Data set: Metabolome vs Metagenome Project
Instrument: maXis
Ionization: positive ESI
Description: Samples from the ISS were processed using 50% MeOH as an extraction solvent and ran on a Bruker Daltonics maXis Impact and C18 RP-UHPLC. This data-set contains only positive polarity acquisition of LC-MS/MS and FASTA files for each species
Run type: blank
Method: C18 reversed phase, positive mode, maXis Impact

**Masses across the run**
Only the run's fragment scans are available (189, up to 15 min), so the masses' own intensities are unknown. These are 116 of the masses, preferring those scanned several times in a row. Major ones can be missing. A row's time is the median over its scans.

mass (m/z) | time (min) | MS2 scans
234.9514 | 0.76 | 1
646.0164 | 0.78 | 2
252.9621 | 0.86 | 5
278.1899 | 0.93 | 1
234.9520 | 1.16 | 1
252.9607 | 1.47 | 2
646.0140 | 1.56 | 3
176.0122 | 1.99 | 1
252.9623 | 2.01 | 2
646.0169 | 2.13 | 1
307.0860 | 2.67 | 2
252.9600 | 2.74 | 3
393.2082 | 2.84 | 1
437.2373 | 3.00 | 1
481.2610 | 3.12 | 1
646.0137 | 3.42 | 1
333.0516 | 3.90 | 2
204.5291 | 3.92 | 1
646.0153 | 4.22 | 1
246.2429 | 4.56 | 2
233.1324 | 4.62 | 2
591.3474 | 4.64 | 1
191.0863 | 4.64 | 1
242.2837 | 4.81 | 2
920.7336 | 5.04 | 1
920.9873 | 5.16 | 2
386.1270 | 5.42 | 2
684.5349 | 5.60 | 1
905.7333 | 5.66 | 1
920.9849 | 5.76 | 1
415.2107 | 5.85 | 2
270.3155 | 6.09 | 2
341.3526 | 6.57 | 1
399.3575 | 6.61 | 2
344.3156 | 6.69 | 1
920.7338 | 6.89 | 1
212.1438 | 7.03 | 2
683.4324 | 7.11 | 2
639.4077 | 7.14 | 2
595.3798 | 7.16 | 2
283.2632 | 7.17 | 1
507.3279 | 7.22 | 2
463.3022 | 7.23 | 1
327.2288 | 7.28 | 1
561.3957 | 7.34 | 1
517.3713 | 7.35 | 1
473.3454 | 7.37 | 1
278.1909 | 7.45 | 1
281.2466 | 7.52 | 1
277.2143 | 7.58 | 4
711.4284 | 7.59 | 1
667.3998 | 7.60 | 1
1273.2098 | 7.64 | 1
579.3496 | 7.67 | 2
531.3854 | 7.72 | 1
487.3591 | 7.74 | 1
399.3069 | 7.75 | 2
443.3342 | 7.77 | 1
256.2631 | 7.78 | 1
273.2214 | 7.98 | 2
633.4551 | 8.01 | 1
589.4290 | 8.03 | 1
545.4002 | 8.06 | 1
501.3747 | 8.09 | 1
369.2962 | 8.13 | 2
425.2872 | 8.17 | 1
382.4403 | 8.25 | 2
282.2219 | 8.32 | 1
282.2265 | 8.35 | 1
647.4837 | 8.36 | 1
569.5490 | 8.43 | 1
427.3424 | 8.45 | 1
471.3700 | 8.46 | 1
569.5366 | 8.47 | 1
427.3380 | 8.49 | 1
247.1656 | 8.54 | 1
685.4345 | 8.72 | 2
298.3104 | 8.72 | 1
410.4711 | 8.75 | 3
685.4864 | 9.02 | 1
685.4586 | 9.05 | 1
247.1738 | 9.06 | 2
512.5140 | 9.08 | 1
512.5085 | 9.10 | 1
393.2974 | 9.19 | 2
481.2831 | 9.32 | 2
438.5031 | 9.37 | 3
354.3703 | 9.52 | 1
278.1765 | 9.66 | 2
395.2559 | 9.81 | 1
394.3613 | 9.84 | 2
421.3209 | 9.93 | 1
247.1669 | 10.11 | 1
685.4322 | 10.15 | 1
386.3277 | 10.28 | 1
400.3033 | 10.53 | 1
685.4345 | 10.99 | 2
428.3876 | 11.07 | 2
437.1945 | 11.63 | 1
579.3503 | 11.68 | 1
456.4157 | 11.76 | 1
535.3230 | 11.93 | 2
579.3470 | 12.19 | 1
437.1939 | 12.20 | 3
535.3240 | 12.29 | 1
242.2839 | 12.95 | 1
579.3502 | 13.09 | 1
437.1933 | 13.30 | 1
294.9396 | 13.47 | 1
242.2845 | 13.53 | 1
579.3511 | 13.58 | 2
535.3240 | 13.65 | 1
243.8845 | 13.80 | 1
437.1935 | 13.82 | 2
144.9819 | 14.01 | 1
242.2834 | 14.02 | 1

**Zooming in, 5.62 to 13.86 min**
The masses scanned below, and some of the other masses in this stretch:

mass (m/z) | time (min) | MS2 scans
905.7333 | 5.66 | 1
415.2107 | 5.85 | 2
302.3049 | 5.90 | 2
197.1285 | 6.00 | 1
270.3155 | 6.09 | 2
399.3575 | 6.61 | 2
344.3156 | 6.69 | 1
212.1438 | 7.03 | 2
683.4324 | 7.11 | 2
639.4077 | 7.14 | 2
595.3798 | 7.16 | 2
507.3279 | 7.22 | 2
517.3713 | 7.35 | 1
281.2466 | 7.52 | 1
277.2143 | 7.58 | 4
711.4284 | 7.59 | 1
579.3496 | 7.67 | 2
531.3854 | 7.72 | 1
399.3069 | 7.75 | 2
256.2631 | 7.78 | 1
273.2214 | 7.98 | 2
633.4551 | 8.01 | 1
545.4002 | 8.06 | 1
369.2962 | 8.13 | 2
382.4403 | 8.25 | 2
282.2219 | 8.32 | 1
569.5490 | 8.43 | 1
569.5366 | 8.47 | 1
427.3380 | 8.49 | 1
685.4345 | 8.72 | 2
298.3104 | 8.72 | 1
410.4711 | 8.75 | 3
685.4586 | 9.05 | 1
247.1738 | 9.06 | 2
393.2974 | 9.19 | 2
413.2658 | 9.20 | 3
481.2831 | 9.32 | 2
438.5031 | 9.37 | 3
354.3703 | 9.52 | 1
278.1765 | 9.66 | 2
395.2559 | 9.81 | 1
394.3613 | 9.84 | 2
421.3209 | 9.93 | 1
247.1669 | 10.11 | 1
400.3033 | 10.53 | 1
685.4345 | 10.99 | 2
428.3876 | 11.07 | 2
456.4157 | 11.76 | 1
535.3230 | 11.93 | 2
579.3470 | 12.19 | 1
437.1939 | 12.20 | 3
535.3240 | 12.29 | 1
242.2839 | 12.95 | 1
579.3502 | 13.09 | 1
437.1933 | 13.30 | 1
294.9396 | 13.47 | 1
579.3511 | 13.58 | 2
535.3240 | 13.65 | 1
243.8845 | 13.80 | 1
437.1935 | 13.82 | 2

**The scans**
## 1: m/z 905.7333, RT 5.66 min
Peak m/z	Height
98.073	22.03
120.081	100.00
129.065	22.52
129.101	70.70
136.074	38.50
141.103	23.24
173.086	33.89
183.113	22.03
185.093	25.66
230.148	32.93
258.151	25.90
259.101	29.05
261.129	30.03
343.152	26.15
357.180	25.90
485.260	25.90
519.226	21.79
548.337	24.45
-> By mass alone: 129.065 C5H9N2O2+, 120.081 C8H10N+. Often a marker: 120.081 (phenylalanine immonium); isomers are possible.

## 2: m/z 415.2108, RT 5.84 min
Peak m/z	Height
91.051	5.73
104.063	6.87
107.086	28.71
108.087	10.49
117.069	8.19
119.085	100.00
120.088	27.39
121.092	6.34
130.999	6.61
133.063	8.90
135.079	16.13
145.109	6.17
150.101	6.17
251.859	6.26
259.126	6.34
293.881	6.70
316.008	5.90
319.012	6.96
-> Ion C24H31O6+, likely [M+H]+ of C24H30O6; structure open. Confidence 0.84.
Peak formulas, by exact mass:
- 135.079 C9H11O+
- 119.085 C9H11+
- 107.086 C8H11+

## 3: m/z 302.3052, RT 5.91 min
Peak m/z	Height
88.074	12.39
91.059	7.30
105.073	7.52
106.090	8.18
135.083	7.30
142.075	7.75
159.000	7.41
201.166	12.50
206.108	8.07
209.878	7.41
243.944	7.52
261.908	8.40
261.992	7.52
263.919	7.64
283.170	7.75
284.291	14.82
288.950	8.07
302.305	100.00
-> Ion formula probably C18H40NO2+.

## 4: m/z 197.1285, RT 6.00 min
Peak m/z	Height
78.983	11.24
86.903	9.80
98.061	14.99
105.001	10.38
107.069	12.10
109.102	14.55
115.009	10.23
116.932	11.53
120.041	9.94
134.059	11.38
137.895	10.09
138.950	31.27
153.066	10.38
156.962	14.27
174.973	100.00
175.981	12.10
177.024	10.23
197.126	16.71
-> Ion formula probably C10H17N2O2+. Some main peaks are unassigned, so the spectrum may be mixed.

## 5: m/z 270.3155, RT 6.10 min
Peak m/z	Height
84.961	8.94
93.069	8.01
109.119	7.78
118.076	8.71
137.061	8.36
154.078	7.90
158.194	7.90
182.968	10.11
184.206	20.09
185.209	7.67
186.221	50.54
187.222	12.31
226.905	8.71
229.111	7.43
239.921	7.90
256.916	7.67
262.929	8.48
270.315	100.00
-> The ion is C18H40N+.

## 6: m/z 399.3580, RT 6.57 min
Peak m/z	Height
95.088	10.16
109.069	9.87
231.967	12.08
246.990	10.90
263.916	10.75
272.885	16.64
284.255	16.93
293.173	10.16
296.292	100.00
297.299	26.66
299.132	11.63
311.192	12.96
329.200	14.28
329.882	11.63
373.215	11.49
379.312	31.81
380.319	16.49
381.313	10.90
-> Ion C23H47N2O3+, likely [M+H]+ of C23H46N2O3; structure open. Some main peaks are unassigned, so the spectrum may be mixed.

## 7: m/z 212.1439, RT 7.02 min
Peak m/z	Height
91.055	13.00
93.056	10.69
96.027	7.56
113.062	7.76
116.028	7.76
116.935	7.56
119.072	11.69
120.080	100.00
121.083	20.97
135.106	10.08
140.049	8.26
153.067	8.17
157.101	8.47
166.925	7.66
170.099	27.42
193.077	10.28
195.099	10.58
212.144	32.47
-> Ion C15H18N+, likely [M+H]+ of C15H17N; structure open. Confidence 0.83.
Ranked candidates:
- 0.19 N-phenyl-4-propan-2-ylaniline, CC(C)c1ccc(Nc2ccccc2)cc1 as [M+H]+
- 0.04 benzyl-dimethyl-phenylazanium, C[N+](C)(Cc1ccccc1)c1ccccc1 as [M]+
- 0.77 not listed
Peak formulas, by exact mass:
- 212.144 precursor
- 157.101 C12H13+ (loss of C3H5N)
- 140.049 C10H6N+ (loss of C5H12)
- 120.080 C8H10N+ (loss of C7H8)
- 91.055 C7H7+ (loss of C8H11N)

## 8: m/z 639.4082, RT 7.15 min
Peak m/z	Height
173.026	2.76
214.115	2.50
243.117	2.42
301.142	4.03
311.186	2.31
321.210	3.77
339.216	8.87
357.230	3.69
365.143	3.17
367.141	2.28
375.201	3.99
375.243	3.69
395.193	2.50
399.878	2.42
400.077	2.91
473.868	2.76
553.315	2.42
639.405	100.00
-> Ion formula probably C33H60NaO10+. This ion alone may not settle the call.

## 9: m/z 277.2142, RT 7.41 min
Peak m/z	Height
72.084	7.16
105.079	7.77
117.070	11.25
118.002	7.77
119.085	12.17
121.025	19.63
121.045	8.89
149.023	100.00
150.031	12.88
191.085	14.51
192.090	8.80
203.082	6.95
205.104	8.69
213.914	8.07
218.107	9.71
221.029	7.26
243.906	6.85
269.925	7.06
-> By mass alone: 119.085 C9H11+.

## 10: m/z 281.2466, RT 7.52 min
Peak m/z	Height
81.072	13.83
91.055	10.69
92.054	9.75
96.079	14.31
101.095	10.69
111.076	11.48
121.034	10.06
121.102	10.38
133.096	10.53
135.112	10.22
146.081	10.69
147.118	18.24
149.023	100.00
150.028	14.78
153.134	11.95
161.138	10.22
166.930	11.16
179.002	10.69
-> No confident match or formula.

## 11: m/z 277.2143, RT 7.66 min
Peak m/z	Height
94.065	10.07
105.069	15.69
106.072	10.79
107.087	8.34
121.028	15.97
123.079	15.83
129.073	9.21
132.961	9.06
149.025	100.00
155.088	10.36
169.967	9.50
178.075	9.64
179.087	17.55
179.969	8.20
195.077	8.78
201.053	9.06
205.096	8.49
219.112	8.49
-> No annotation.

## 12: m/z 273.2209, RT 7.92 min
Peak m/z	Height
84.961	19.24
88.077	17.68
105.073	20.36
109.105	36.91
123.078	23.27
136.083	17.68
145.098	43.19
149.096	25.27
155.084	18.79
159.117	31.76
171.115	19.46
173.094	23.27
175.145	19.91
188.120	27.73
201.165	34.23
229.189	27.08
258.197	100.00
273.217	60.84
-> By mass alone: 159.117 C12H15+, 149.096 C10H13O+.

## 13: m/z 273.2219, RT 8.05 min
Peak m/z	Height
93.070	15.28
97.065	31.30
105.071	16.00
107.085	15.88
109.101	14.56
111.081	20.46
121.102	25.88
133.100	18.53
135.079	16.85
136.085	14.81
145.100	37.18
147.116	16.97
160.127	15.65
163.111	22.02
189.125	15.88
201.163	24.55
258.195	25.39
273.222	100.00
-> The ion is C19H29O+.

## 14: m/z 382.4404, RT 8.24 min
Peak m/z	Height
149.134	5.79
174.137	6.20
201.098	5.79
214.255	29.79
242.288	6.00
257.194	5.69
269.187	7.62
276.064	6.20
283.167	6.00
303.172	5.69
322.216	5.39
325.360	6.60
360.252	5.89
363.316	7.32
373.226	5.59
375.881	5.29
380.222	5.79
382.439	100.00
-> Ion formula probably C26H56N+. A better scan would help confirm this.

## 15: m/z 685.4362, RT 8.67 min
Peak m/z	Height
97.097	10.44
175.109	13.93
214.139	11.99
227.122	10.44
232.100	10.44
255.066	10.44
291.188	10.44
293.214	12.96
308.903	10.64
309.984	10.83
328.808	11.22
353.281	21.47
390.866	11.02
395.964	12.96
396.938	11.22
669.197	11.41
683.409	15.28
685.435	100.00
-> Ion formula probably C42H63NaO4P+. This ion alone may not settle the call.

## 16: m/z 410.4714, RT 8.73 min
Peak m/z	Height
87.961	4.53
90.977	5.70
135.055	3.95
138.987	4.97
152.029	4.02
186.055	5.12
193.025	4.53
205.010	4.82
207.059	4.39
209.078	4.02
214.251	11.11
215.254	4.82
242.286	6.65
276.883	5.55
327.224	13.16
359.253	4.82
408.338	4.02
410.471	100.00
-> Ion formula probably C28H60N+. A better scan would help confirm this.

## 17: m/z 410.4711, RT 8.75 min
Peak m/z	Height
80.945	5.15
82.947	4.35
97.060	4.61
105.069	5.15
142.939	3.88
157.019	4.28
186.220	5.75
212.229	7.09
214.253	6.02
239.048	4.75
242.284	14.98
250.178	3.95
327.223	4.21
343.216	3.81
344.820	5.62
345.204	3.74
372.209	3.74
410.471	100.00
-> Ion formula probably C28H60N+.

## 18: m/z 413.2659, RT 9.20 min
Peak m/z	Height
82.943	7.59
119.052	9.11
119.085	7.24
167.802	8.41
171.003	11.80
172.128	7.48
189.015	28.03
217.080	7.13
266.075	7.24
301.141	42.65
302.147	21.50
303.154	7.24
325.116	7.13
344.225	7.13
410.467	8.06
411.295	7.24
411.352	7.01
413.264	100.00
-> Tentatively Diisooctyl phthalate, CC(C)CCCCCOC(=O)c1ccccc1C(=O)OCCCCCC(C)C or a related isomer (C24H38O4, [M+Na]+).

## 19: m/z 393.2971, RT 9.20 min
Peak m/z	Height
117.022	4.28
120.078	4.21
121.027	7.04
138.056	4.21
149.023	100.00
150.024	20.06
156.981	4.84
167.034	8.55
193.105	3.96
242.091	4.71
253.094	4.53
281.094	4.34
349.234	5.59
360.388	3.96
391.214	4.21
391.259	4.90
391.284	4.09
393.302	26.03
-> Ion formula probably C22H42NaO4+.

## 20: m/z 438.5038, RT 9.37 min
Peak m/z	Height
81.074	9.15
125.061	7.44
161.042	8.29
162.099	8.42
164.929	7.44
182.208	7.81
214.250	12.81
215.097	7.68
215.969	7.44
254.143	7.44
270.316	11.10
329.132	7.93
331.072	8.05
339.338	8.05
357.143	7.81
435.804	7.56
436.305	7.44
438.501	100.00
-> Ion formula probably C30H64N+.

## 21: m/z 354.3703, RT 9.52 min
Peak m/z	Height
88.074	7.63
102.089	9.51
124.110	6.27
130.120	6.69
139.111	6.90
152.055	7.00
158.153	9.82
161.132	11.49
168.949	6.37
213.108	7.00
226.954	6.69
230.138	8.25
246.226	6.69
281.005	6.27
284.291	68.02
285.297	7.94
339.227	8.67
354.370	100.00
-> Unknown.

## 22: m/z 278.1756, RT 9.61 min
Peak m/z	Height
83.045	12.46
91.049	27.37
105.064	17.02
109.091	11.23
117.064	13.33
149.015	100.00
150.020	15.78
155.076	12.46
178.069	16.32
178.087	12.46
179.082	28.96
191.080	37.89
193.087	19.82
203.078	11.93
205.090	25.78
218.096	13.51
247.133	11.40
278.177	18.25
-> Ion formula probably C16H24NO3+. Some main peaks are unassigned, so the spectrum may be mixed.

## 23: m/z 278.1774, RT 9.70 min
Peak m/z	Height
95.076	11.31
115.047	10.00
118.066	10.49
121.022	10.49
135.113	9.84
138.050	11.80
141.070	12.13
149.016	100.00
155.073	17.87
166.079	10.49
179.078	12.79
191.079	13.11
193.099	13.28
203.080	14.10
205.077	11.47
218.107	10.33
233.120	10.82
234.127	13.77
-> Precursor loses C2H7N to 233.120.

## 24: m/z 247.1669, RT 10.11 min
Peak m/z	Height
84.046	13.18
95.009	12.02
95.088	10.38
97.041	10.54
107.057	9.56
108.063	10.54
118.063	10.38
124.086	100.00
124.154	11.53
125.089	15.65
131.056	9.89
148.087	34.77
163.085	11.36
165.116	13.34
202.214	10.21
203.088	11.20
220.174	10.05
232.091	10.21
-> Ion formula probably C12H19N6+. This spectrum alone may not be enough to confirm it. Some main peaks are unassigned, so the spectrum may be mixed.

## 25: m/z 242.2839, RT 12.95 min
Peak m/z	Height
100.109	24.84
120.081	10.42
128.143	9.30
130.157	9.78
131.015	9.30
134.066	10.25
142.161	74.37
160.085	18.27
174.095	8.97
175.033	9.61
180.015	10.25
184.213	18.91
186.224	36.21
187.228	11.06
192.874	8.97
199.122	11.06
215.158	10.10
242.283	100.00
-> The ion is C16H36N+. Some main peaks are unassigned, so the spectrum may be mixed.

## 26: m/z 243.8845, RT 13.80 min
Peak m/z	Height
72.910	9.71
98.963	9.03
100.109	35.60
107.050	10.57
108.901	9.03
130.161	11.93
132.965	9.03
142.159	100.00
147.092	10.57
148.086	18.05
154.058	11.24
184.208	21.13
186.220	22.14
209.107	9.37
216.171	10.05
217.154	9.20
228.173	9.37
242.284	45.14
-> Unassigned.

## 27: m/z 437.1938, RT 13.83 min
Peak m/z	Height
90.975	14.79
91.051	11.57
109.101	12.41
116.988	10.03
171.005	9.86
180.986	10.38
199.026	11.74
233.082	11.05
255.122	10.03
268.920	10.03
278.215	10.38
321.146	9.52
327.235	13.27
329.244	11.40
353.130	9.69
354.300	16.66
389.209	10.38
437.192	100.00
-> Ion formula probably C24H30NaO6+.

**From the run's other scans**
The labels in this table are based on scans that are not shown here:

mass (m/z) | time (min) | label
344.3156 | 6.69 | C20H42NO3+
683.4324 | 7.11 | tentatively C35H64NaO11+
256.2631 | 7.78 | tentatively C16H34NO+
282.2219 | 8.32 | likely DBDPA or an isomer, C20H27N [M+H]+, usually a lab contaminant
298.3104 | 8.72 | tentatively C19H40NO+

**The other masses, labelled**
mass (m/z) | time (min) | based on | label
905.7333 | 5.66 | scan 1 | not assigned
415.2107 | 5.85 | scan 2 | probably C24H30O6 [M+H]+
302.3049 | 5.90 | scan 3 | tentatively C18H40NO2+
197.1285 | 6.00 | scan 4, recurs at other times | tentatively C10H17N2O2+ (the spectrum may be mixed) (perhaps background, or a peak's tail)
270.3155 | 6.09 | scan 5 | probably C18H40N+
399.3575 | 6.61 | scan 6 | probably C23H46N2O3 [M+H]+ (the spectrum may be mixed)
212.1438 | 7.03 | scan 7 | probably C15H17N [M+H]+
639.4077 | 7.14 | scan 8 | tentatively C33H60NaO10+
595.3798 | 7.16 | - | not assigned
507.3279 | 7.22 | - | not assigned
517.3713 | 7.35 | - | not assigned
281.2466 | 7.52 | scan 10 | not assigned
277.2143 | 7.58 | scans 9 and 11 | not assigned
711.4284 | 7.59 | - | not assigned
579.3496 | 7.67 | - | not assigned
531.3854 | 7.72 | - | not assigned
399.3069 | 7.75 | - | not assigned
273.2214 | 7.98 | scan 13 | probably C19H29O+
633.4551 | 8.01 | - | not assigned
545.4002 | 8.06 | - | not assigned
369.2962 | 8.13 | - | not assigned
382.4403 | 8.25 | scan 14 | tentatively C26H56N+
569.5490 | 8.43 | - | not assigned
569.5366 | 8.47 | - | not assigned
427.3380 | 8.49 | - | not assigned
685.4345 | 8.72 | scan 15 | tentatively C42H63NaO4P+
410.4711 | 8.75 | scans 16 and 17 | tentatively C28H60N+
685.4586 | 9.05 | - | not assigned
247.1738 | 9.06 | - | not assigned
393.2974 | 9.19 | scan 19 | tentatively C22H42NaO4+
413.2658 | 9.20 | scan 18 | tentatively Diisooctyl phthalate or an isomer, C24H38O4 [M+Na]+, usually a lab contaminant
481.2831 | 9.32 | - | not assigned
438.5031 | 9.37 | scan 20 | tentatively C30H64N+
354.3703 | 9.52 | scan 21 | not assigned
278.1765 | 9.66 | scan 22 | tentatively C16H24NO3+ (the spectrum may be mixed)
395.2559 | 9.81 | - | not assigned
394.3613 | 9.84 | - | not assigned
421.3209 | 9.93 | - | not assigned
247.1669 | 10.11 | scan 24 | tentatively C12H19N6+ (the spectrum may be mixed)
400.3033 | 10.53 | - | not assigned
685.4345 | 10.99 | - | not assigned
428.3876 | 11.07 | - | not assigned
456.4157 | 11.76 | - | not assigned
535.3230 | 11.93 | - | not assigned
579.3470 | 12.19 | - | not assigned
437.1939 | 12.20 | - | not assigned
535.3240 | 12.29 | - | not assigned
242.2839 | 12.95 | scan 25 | probably C16H36N+ (the spectrum may be mixed)
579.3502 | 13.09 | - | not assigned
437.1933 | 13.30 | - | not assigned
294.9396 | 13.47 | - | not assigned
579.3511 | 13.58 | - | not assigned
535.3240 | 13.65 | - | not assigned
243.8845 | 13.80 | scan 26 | not assigned
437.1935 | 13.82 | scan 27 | tentatively C24H30NaO6+